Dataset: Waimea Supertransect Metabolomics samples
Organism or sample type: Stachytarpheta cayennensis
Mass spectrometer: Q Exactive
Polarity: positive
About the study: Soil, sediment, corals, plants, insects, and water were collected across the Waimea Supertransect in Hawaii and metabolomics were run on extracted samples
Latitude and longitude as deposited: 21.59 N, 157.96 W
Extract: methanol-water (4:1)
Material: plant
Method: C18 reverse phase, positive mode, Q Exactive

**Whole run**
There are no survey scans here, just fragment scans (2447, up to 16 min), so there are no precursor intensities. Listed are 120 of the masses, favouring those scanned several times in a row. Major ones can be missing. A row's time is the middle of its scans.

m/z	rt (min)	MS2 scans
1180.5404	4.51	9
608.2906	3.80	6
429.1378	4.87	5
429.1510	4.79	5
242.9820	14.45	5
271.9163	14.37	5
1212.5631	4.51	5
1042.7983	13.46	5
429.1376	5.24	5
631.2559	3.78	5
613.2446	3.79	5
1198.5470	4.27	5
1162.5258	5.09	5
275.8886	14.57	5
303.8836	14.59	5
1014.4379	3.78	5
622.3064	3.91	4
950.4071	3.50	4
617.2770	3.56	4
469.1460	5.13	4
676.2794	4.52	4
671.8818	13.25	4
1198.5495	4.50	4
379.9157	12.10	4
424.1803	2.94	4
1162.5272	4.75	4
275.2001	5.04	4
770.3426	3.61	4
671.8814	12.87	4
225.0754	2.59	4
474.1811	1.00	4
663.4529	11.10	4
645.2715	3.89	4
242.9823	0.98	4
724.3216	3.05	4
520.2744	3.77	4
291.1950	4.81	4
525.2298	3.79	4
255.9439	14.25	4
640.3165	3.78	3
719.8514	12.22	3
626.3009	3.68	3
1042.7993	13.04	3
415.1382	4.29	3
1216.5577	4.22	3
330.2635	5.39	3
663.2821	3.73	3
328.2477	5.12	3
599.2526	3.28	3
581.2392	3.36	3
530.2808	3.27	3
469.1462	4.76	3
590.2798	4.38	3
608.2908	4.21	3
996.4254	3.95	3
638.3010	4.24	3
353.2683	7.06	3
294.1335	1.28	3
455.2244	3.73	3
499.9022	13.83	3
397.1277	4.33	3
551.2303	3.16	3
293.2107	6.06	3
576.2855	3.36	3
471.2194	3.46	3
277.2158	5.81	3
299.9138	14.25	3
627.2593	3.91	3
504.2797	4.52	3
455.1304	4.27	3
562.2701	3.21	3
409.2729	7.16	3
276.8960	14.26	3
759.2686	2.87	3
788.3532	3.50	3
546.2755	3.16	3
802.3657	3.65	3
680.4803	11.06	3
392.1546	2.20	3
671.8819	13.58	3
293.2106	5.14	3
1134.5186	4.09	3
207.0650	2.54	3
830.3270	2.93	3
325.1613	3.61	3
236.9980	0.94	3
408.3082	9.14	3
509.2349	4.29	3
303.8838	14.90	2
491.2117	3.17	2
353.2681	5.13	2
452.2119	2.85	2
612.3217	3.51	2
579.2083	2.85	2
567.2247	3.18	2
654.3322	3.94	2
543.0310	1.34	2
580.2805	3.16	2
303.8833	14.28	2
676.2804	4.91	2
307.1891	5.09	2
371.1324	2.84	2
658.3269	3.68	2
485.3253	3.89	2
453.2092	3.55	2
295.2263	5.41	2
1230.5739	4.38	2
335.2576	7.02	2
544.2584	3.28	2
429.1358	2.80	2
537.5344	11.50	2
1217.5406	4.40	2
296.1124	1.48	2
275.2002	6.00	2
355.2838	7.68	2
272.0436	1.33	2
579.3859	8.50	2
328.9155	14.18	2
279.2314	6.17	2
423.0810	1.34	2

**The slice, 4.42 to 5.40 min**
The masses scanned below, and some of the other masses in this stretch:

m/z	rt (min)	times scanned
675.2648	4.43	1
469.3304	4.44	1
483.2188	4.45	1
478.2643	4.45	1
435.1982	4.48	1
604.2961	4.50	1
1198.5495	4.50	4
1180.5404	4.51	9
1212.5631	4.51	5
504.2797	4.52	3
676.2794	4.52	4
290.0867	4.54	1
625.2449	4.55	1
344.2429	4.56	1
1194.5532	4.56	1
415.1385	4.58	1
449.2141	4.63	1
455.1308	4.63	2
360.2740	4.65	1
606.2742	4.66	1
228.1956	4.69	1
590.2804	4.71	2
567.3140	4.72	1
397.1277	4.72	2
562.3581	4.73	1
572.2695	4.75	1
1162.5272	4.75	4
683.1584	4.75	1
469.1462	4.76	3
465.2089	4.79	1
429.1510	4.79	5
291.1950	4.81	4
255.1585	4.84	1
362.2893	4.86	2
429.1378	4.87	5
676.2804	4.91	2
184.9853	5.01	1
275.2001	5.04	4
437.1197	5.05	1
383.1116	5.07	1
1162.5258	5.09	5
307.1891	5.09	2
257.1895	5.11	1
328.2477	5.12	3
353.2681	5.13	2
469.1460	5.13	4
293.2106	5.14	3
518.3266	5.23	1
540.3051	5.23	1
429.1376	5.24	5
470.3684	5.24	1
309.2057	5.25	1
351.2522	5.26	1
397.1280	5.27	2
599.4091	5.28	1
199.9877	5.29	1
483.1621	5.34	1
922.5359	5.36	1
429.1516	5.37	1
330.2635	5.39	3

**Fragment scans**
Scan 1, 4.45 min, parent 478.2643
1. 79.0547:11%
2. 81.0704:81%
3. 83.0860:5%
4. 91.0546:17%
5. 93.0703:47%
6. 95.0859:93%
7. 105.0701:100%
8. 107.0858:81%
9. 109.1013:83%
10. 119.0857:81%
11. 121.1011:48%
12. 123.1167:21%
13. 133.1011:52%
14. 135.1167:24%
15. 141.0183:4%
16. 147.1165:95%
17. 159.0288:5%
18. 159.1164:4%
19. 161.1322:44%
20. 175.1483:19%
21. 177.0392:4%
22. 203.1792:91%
Tentative composition C22H40NO10+. (p = 0.50).
Annotated peaks:
  79.0547 C6H7+
  81.0704 C6H9+
  83.0860 C6H11+
  91.0546 C7H7+
  93.0703 C7H9+
  95.0859 C7H11+
  105.0701 C8H9+
  107.0858 C8H11+
  109.1013 C8H13+
  119.0857 C9H11+
  121.1011 C9H13+
  123.1167 C9H15+
  133.1011 C10H13+
  135.1167 C10H15+
  141.0183 C6H5O4+
  147.1165 C11H15+
  159.0288 C6H7O5+
  159.1164 C12H15+
  161.1322 C12H17+
  175.1483 C13H19+
  203.1792 C15H23+

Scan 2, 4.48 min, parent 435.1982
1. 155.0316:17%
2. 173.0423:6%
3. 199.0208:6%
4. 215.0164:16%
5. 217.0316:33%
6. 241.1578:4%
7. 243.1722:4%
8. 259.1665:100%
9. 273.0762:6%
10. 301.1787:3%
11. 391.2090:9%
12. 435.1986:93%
Ion C21H32NaO8+, likely [M+Na]+ of C21H32O8; structure open. (p = 0.95).
Annotated peaks:
  155.0316 C5H8NaO4+
  173.0423 C5H10NaO5+
  199.0208 C6H8NaO6+
  215.0164 C6H8NaO7+
  217.0316 C6H10NaO7+
  259.1665 C15H24NaO2+
  391.2090 C20H32NaO6+ loss of CO2
  435.1986 C21H32NaO8+ (precursor)

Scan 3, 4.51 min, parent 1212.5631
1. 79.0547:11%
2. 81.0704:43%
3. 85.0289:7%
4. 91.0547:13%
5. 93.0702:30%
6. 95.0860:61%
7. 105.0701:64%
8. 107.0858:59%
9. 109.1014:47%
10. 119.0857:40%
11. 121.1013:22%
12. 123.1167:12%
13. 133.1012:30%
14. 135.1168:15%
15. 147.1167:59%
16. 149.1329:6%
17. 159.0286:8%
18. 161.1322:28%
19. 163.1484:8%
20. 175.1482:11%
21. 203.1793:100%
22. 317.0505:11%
Fragments with one fitting formula: 163.1484 C12H19+, 161.1322 C12H17+, 149.1329 C11H17+, 147.1167 C11H15+, 135.1168 C10H15+, 133.1012 C10H13+, 123.1167 C9H15+, 121.1013 C9H13+, 119.0857 C9H11+, 109.1014 C8H13+, 107.0858 C8H11+, 105.0701 C8H9+, 95.0860 C7H11+, 93.0702 C7H9+, 91.0547 C7H7+, 85.0289 C4H5O2+, 81.0704 C6H9+, 79.0547 C6H7+.

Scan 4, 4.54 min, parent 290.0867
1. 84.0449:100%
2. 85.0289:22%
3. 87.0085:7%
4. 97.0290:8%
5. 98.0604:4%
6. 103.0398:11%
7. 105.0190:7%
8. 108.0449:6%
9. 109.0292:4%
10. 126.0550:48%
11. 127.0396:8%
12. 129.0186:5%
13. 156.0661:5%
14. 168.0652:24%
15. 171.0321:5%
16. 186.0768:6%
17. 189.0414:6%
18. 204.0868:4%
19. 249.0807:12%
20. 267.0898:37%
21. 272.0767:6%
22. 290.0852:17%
The ion is C11H16NO8+. (p = 0.98).
Annotated peaks:
  84.0449 C4H6NO+
  85.0289 C4H5O2+
  87.0085 C3H3O3+
  97.0290 C5H5O2+
  103.0398 C4H7O3+
  105.0190 C3H5O4+
  108.0449 C6H6NO+
  109.0292 C6H5O2+
  126.0550 C6H8NO2+
  127.0396 C6H7O3+
  129.0186 C5H5O4+
  156.0661 C7H10NO3+
  168.0652 C8H10NO3+
  186.0768 C8H12NO4+
  204.0868 C8H14NO5+ loss of C3H2O3
  272.0767 C11H14NO7+ loss of H2O
  290.0852 C11H16NO8+ (precursor)

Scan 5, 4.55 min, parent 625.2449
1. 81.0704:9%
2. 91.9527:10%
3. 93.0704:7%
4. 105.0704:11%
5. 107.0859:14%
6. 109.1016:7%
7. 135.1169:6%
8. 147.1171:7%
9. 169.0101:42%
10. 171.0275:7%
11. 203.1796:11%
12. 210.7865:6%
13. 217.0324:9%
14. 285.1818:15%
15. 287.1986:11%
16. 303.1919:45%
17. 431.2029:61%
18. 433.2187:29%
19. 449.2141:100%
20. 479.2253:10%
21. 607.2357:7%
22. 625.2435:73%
Tentative composition C28H42NaO14+. Another ion of the same compound would help confirm this. (p = 0.68).
Annotated peaks:
  81.0704 C6H9+
  93.0704 C7H9+
  105.0704 C8H9+
  107.0859 C8H11+
  109.1016 C8H13+
  135.1169 C10H15+
  147.1171 C11H15+
  169.0101 C5H6NaO5+
  171.0275 C5H8NaO5+
  203.1796 C15H23+
  217.0324 C6H10NaO7+
  285.1818 C17H26NaO2+
  287.1986 C17H28NaO2+
  433.2187 C22H34NaO7+
  449.2141 C22H34NaO8+
  479.2253 C23H36NaO9+
  607.2357 C28H40NaO13+ loss of H2O
  625.2435 C28H42NaO14+ (precursor)

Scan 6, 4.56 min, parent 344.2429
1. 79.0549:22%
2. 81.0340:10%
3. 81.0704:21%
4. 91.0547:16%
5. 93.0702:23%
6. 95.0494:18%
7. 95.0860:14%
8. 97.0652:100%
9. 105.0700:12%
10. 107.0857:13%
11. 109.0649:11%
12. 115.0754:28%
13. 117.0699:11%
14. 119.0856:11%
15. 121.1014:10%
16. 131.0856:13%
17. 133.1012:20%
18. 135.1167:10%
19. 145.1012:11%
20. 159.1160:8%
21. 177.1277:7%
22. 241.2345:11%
Ion C18H34NO5+, likely [M+NH4]+ of C18H30O5; structure open. (p = 0.98).
Annotated peaks:
  79.0549 C6H7+
  81.0340 C5H5O+
  81.0704 C6H9+
  91.0547 C7H7+
  93.0702 C7H9+
  95.0494 C6H7O+
  95.0860 C7H11+
  97.0652 C6H9O+
  105.0700 C8H9+
  107.0857 C8H11+
  109.0649 C7H9O+
  115.0754 C6H11O2+
  117.0699 C9H9+
  119.0856 C9H11+
  121.1014 C9H13+
  131.0856 C10H11+
  133.1012 C10H13+
  135.1167 C10H15+
  145.1012 C11H13+
  159.1160 C12H15+
  177.1277 C12H17O+

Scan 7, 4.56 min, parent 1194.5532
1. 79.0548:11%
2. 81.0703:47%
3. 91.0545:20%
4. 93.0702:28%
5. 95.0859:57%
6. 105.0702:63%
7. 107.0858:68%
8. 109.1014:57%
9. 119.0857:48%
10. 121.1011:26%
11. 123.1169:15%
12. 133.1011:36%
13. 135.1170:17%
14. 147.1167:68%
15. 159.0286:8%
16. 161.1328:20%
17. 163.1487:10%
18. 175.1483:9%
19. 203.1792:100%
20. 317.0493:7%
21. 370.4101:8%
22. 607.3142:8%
Fragments with one fitting formula: 163.1487 C12H19+, 161.1328 C12H17+, 147.1167 C11H15+, 135.1170 C10H15+, 133.1011 C10H13+, 123.1169 C9H15+, 121.1011 C9H13+, 119.0857 C9H11+, 109.1014 C8H13+, 107.0858 C8H11+, 105.0702 C8H9+, 95.0859 C7H11+, 93.0702 C7H9+, 91.0545 C7H7+, 81.0703 C6H9+, 79.0548 C6H7+. Possible markers: 91.0545 (benzyl or tropylium).

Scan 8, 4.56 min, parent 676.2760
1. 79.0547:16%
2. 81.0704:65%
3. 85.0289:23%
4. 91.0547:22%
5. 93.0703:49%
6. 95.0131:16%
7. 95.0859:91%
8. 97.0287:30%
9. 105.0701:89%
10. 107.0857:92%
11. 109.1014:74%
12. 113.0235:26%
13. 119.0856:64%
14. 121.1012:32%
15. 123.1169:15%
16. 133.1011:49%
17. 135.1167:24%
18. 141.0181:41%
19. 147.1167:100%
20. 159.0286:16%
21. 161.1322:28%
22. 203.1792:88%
Ranked ion formulas (unconfirmed): C25H46N3O18+, score 0.17. Fragments with one fitting formula: 161.1322 C12H17+, 147.1167 C11H15+, 141.0181 C6H5O4+, 135.1167 C10H15+, 133.1011 C10H13+, 123.1169 C9H15+, 121.1012 C9H13+, 119.0856 C9H11+, 113.0235 C5H5O3+, 109.1014 C8H13+, 107.0857 C8H11+, 105.0701 C8H9+, 97.0287 C5H5O2+, 95.0859 C7H11+, 95.0131 C5H3O2+, 93.0703 C7H9+, 91.0547 C7H7+, 85.0289 C4H5O2+, 81.0704 C6H9+, 79.0547 C6H7+. Possible markers: 91.0547 (benzyl or tropylium).

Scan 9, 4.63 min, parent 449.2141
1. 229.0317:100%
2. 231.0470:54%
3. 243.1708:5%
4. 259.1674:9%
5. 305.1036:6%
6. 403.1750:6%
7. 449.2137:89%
Ion C22H34NaO8+, likely [M+Na]+ of C22H34O8; structure open. (p = 0.94).
Annotated peaks:
  229.0317 C7H10NaO7+
  231.0470 C7H12NaO7+
  259.1674 C15H24NaO2+
  449.2137 C22H34NaO8+ (precursor)

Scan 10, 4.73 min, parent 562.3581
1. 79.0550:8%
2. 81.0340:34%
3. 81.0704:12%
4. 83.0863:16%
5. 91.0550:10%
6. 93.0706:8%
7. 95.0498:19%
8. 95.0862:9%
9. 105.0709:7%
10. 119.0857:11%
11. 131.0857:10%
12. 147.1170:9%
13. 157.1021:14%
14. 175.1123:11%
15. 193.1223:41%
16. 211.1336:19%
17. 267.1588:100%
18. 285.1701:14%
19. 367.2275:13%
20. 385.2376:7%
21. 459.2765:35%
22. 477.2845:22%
Ion C28H52NO10+, likely [M+NH4]+ of C28H48O10; structure open. (p = 0.96).
Annotated peaks:
  79.0550 C6H7+
  81.0340 C5H5O+
  81.0704 C6H9+
  83.0863 C6H11+
  91.0550 C7H7+
  93.0706 C7H9+
  95.0498 C6H7O+
  95.0862 C7H11+
  105.0709 C8H9+
  119.0857 C9H11+
  131.0857 C10H11+
  147.1170 C11H15+
  157.1021 C12H13+
  175.1123 C12H15O+
  193.1223 C12H17O2+
  211.1336 C12H19O3+
  267.1588 C15H23O4+
  285.1701 C15H25O5+
  477.2845 C27H41O7+

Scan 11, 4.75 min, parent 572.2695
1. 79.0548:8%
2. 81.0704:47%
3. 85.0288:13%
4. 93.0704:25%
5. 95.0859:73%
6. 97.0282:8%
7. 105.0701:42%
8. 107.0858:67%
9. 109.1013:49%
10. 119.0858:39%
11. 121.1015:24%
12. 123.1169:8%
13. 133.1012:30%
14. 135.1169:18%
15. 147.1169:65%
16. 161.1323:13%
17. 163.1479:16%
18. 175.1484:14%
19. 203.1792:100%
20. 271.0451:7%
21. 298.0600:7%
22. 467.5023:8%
Ion C27H42NO12+, likely [M+NH4]+ of C27H38O12; structure open. (p = 0.96).
Annotated peaks:
  79.0548 C6H7+
  81.0704 C6H9+
  85.0288 C4H5O2+
  93.0704 C7H9+
  95.0859 C7H11+
  97.0282 C5H5O2+
  105.0701 C8H9+
  107.0858 C8H11+
  109.1013 C8H13+
  119.0858 C9H11+
  121.1015 C9H13+
  123.1169 C9H15+
  133.1012 C10H13+
  135.1169 C10H15+
  147.1169 C11H15+
  161.1323 C12H17+
  163.1479 C12H19+
  175.1484 C13H19+
  203.1792 C15H23+
  271.0451 C11H11O8+

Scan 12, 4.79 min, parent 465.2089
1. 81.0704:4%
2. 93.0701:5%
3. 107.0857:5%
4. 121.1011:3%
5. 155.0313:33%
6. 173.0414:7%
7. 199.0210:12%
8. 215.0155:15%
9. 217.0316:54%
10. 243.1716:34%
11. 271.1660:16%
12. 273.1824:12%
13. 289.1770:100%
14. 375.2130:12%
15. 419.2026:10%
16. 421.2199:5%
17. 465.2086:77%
Ion C22H34NaO9+, likely [M+Na]+ of C22H34O9; structure open. (p = 0.99).
Annotated peaks:
  81.0704 C6H9+
  93.0701 C7H9+
  107.0857 C8H11+
  155.0313 C5H8NaO4+
  173.0414 C5H10NaO5+
  199.0210 C6H8NaO6+
  215.0155 C6H8NaO7+
  217.0316 C6H10NaO7+
  243.1716 C15H24NaO+
  273.1824 C16H26NaO2+
  289.1770 C16H26NaO3+
  421.2199 C21H34NaO7+ loss of CO2
  465.2086 C22H34NaO9+ (precursor)

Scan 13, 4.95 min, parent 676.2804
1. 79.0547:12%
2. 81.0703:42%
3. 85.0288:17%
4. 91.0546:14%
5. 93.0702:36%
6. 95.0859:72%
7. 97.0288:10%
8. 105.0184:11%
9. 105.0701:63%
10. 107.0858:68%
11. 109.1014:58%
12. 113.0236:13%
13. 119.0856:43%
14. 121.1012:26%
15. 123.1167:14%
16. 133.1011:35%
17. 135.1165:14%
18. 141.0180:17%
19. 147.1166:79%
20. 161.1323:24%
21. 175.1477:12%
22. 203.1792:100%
Ion C30H46NO16+, likely [M+NH4]+ of C30H42O16; structure open. (p = 0.83).
Annotated peaks:
  79.0547 C6H7+
  81.0703 C6H9+
  85.0288 C4H5O2+
  91.0546 C7H7+
  93.0702 C7H9+
  95.0859 C7H11+
  97.0288 C5H5O2+
  105.0184 C3H5O4+
  105.0701 C8H9+
  107.0858 C8H11+
  109.1014 C8H13+
  113.0236 C5H5O3+
  119.0856 C9H11+
  121.1012 C9H13+
  123.1167 C9H15+
  133.1011 C10H13+
  135.1165 C10H15+
  141.0180 C6H5O4+
  147.1166 C11H15+
  161.1323 C12H17+
  175.1477 C13H19+
  203.1792 C15H23+

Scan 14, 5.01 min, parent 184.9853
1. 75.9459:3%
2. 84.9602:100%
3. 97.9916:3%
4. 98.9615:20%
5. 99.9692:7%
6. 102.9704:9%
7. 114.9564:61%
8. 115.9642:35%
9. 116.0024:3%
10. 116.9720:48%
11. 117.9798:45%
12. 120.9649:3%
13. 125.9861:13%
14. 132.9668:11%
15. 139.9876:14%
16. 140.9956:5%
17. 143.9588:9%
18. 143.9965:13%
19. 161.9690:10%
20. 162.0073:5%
Reads as inorganic or metal-containing ion. (p = 0.80)

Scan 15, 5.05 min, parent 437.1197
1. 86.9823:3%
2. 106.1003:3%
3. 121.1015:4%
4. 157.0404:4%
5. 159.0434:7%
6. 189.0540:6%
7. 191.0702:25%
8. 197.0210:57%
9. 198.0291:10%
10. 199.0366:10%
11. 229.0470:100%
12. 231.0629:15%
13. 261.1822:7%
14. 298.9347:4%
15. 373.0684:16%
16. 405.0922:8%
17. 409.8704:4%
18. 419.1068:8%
Ion C22H22NaO8+, likely [M+Na]+ of C22H22O8; structure open. (p = 0.90).
Annotated peaks:
  121.1015 C9H13+
  159.0434 C10H7O2+
  189.0540 C11H9O3+
  191.0702 C11H11O3+
  197.0210 C10H6NaO3+
  198.0291 C10H7NaO3+•
  199.0366 C10H8NaO3+
  229.0470 C11H10NaO4+
  231.0629 C11H12NaO4+

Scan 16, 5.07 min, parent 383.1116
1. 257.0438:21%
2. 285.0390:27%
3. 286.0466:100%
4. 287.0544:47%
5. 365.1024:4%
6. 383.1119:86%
Ion C21H19O7+, likely [M+H]+ of C21H18O7; structure open. (p = 0.71). Likely class: Flavonoids.
Annotated peaks:
  257.0438 C14H9O5+
  285.0390 C15H9O6+ loss of C6H10O
  286.0466 C15H10O6+•
  287.0544 C15H11O6+ loss of C6H8O
  383.1119 C21H19O7+ (precursor)

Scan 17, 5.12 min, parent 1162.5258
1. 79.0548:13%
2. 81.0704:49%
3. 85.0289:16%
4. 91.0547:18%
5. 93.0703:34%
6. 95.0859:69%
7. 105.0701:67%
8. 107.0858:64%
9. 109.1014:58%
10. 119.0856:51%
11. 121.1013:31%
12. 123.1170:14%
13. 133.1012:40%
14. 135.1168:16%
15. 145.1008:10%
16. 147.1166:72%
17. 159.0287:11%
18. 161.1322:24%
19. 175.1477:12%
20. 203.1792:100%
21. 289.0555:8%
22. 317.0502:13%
Fragments with one fitting formula: 161.1322 C12H17+, 159.0287 C6H7O5+, 147.1166 C11H15+, 145.1008 C11H13+, 135.1168 C10H15+, 133.1012 C10H13+, 123.1170 C9H15+, 121.1013 C9H13+, 119.0856 C9H11+, 109.1014 C8H13+, 107.0858 C8H11+, 105.0701 C8H9+, 95.0859 C7H11+, 93.0703 C7H9+, 91.0547 C7H7+, 85.0289 C4H5O2+, 81.0704 C6H9+, 79.0548 C6H7+. Possible markers: 91.0547 (benzyl or tropylium).

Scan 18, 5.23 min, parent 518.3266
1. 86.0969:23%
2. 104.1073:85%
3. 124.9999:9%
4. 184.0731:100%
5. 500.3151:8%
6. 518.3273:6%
Ranked ion formulas (unconfirmed): C33H44NO4+, score 0.82. If C33H44NO4+: fragment formulas: 500.3151 C33H42NO3+, 104.1073 C5H14NO+, 86.0969 C5H12N+.

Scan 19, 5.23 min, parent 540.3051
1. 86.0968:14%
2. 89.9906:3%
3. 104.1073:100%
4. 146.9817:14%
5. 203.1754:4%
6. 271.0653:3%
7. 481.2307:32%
Ion C26H48NNaO7P+, likely [M+Na]+ of C26H48NO7P; structure open. (p = 0.98). Likely class: Glycerophospholipids.
Annotated peaks:
  86.0968 C5H12N+
  104.1073 C5H14NO+
  146.9817 C2H5NaO4P+

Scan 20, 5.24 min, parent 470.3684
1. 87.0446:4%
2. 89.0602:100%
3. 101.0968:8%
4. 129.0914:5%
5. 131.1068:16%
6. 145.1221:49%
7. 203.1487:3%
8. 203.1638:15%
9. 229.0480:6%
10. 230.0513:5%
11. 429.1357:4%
Ion C23H52NO8+, likely [M+NH4]+ of C23H48O8; structure open. (p = 0.96). Likely class: Organooxygen compounds.
Annotated peaks:
  89.0602 C4H9O2+
  101.0968 C6H13O+
  129.0914 C7H13O2+
  131.1068 C7H15O2+
  145.1221 C8H17O2+
  203.1638 C11H23O3+

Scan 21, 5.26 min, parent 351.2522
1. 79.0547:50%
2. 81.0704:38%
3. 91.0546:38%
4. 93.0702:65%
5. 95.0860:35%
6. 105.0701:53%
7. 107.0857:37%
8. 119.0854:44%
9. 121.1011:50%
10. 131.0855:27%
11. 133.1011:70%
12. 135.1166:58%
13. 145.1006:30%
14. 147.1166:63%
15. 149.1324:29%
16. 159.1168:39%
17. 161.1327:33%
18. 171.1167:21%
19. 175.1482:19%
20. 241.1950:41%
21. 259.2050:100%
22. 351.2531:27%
Ion C21H35O4+, likely [M+H]+ of C21H34O4; structure open. (p = 0.93).
Annotated peaks:
  79.0547 C6H7+
  81.0704 C6H9+
  91.0546 C7H7+
  93.0702 C7H9+
  95.0860 C7H11+
  105.0701 C8H9+
  107.0857 C8H11+
  119.0854 C9H11+
  121.1011 C9H13+
  131.0855 C10H11+
  133.1011 C10H13+
  135.1166 C10H15+
  145.1006 C11H13+
  147.1166 C11H15+
  149.1324 C11H17+
  159.1168 C12H15+
  161.1327 C12H17+
  171.1167 C13H15+
  175.1482 C13H19+
  241.1950 C18H25+
  259.2050 C18H27O+ loss of C3H8O3
  351.2531 C21H35O4+ (precursor)

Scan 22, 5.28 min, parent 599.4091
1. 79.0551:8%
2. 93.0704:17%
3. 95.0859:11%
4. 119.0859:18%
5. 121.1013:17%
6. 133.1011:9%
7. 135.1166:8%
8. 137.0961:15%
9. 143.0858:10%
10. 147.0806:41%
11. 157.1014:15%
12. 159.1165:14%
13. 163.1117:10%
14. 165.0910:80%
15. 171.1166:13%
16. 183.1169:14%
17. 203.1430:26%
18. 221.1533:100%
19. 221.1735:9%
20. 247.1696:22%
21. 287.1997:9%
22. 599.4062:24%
Tentative composition C40H55O4+. (p = 0.81).
Annotated peaks:
  79.0551 C6H7+
  93.0704 C7H9+
  95.0859 C7H11+
  119.0859 C9H11+
  121.1013 C9H13+
  133.1011 C10H13+
  135.1166 C10H15+
  137.0961 C9H13O+
  143.0858 C11H11+
  147.0806 C10H11O+
  157.1014 C12H13+
  159.1165 C12H15+
  163.1117 C11H15O+
  165.0910 C10H13O2+
  171.1166 C13H15+
  183.1169 C14H15+
  203.1430 C14H19O+
  221.1533 C14H21O2+
  247.1696 C16H23O2+
  599.4062 C40H55O4+ (precursor)

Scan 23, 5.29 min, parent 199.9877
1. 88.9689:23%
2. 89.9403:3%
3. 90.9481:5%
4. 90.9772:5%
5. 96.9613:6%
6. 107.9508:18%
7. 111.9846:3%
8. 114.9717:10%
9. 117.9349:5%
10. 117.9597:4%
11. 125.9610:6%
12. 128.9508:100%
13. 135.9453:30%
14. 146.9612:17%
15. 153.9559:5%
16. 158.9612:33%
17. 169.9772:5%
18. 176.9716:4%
Reads as inorganic or metal-containing ion. (p = 0.80)

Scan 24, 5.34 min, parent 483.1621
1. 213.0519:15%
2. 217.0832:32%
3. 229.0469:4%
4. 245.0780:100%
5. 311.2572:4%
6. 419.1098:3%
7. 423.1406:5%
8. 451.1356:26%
Tentative composition C24H28NaO9+. (p = 0.62).
Candidates for C24H28O9 [M+Na]+, with the chance of each:
  COC(=O)C=CC1=CC2C(=O)C(OC)(OC)C1C(C(=O)OC)C2c1ccc(OC)c(OC)c1, p=36%
  other, p=64%
Annotated peaks:
  213.0519 C11H10NaO3+
  217.0832 C11H14NaO3+
  245.0780 C12H14NaO4+
  423.1406 C22H24NaO7+ loss of C2H4O2
  451.1356 C23H24NaO8+ loss of CH4O

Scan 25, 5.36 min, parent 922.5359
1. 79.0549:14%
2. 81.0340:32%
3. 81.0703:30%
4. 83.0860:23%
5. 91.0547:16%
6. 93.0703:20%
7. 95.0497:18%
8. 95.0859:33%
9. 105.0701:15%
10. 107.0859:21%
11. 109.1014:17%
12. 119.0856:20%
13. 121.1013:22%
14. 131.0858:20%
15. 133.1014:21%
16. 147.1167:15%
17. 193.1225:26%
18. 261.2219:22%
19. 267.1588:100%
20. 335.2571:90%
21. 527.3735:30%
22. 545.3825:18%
Fragments with one fitting formula: 147.1167 C11H15+, 133.1014 C10H13+, 131.0858 C10H11+, 121.1013 C9H13+, 119.0856 C9H11+, 109.1014 C8H13+, 107.0859 C8H11+, 105.0701 C8H9+, 95.0859 C7H11+, 95.0497 C6H7O+, 93.0703 C7H9+, 91.0547 C7H7+, 83.0860 C6H11+, 81.0703 C6H9+, 81.0340 C5H5O+. Possible markers: 91.0547 (benzyl or tropylium).

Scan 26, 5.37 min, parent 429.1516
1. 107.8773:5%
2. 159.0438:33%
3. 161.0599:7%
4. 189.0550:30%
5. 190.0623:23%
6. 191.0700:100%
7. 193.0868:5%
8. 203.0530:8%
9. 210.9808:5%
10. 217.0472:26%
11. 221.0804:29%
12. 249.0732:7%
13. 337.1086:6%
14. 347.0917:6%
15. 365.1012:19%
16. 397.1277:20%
Tentative composition C21H26NaO8+. Another ion of the same compound would help confirm this. (p = 0.64).
Annotated peaks:
  159.0438 C10H7O2+
  161.0599 C10H9O2+
  189.0550 C11H9O3+
  190.0623 C11H10O3+•
  191.0700 C11H11O3+
  193.0868 C11H13O3+
  203.0530 C6H12NaO6+
  217.0472 C10H10NaO4+
  221.0804 C12H13O4+
  249.0732 C11H14NaO5+

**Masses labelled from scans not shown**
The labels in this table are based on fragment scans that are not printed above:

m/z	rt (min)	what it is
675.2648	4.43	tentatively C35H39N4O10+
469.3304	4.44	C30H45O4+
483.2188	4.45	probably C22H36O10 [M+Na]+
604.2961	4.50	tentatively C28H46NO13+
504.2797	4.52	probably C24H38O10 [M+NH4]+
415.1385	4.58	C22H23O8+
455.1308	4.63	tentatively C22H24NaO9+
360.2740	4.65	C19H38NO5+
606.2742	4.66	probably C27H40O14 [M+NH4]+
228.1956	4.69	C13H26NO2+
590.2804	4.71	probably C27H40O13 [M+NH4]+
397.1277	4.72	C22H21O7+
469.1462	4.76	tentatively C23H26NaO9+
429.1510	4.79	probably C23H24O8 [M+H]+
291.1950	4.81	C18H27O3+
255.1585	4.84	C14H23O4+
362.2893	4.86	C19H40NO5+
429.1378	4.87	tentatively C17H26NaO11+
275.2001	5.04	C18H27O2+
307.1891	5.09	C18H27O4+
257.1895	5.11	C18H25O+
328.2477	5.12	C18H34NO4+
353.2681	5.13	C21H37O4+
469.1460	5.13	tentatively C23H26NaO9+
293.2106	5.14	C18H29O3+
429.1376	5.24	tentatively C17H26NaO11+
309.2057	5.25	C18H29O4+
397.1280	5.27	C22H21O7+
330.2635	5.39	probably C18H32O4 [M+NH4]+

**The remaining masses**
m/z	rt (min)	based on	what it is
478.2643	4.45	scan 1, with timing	probably [M+NH4]+ of the molecule that gives 483.2188 (C22H36O10)
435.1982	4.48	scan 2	probably C21H32O8 [M+Na]+
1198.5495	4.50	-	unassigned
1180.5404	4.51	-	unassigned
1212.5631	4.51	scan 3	unassigned
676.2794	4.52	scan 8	unassigned
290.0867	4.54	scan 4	C11H16NO8+
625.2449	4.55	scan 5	tentatively C28H42NaO14+
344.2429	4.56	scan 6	probably C18H30O5 [M+NH4]+
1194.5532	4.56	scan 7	unassigned
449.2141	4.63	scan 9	probably C22H34O8 [M+Na]+
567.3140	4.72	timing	probably [M+Na]+ of the molecule that gives 562.3581 (C28H48O10)
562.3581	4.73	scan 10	probably C28H48O10 [M+NH4]+
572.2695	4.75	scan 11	probably C27H38O12 [M+NH4]+
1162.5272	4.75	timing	probably [2M+NH4]+ of the molecule that gives 590.2804 (C27H40O13)
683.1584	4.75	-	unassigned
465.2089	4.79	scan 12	probably C22H34O9 [M+Na]+
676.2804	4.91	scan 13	probably C30H42O16 [M+NH4]+
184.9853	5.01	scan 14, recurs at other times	probably an inorganic or metal-containing ion (perhaps background, or a peak's tail)
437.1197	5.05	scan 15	probably C22H22O8 [M+Na]+
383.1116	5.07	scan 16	probably C21H18O7 [M+H]+
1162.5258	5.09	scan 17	unassigned
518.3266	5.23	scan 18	unassigned
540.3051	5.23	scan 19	probably C26H48NO7P [M+Na]+
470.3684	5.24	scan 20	probably C23H48O8 [M+NH4]+
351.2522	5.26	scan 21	probably C21H34O4 [M+H]+
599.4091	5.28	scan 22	tentatively C40H55O4+
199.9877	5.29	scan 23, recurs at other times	probably an inorganic or metal-containing ion (perhaps background, or a peak's tail)
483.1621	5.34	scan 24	tentatively C24H28NaO9+
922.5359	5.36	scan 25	unassigned
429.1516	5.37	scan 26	tentatively C21H26NaO8+

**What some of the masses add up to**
- At 4.45 min, 2 masses probably come from one molecule, C22H36O10: 483.2188 [M+Na]+ and 478.2643 [M+NH4]+.
- At 4.71 min, 2 masses probably come from one molecule, C27H40O13: 590.2804 [M+NH4]+ and 1162.5272 [2M+NH4]+.
- At 4.73 min, 2 masses probably come from one molecule, C28H48O10: 562.3581 [M+NH4]+ and 567.3140 [M+Na]+.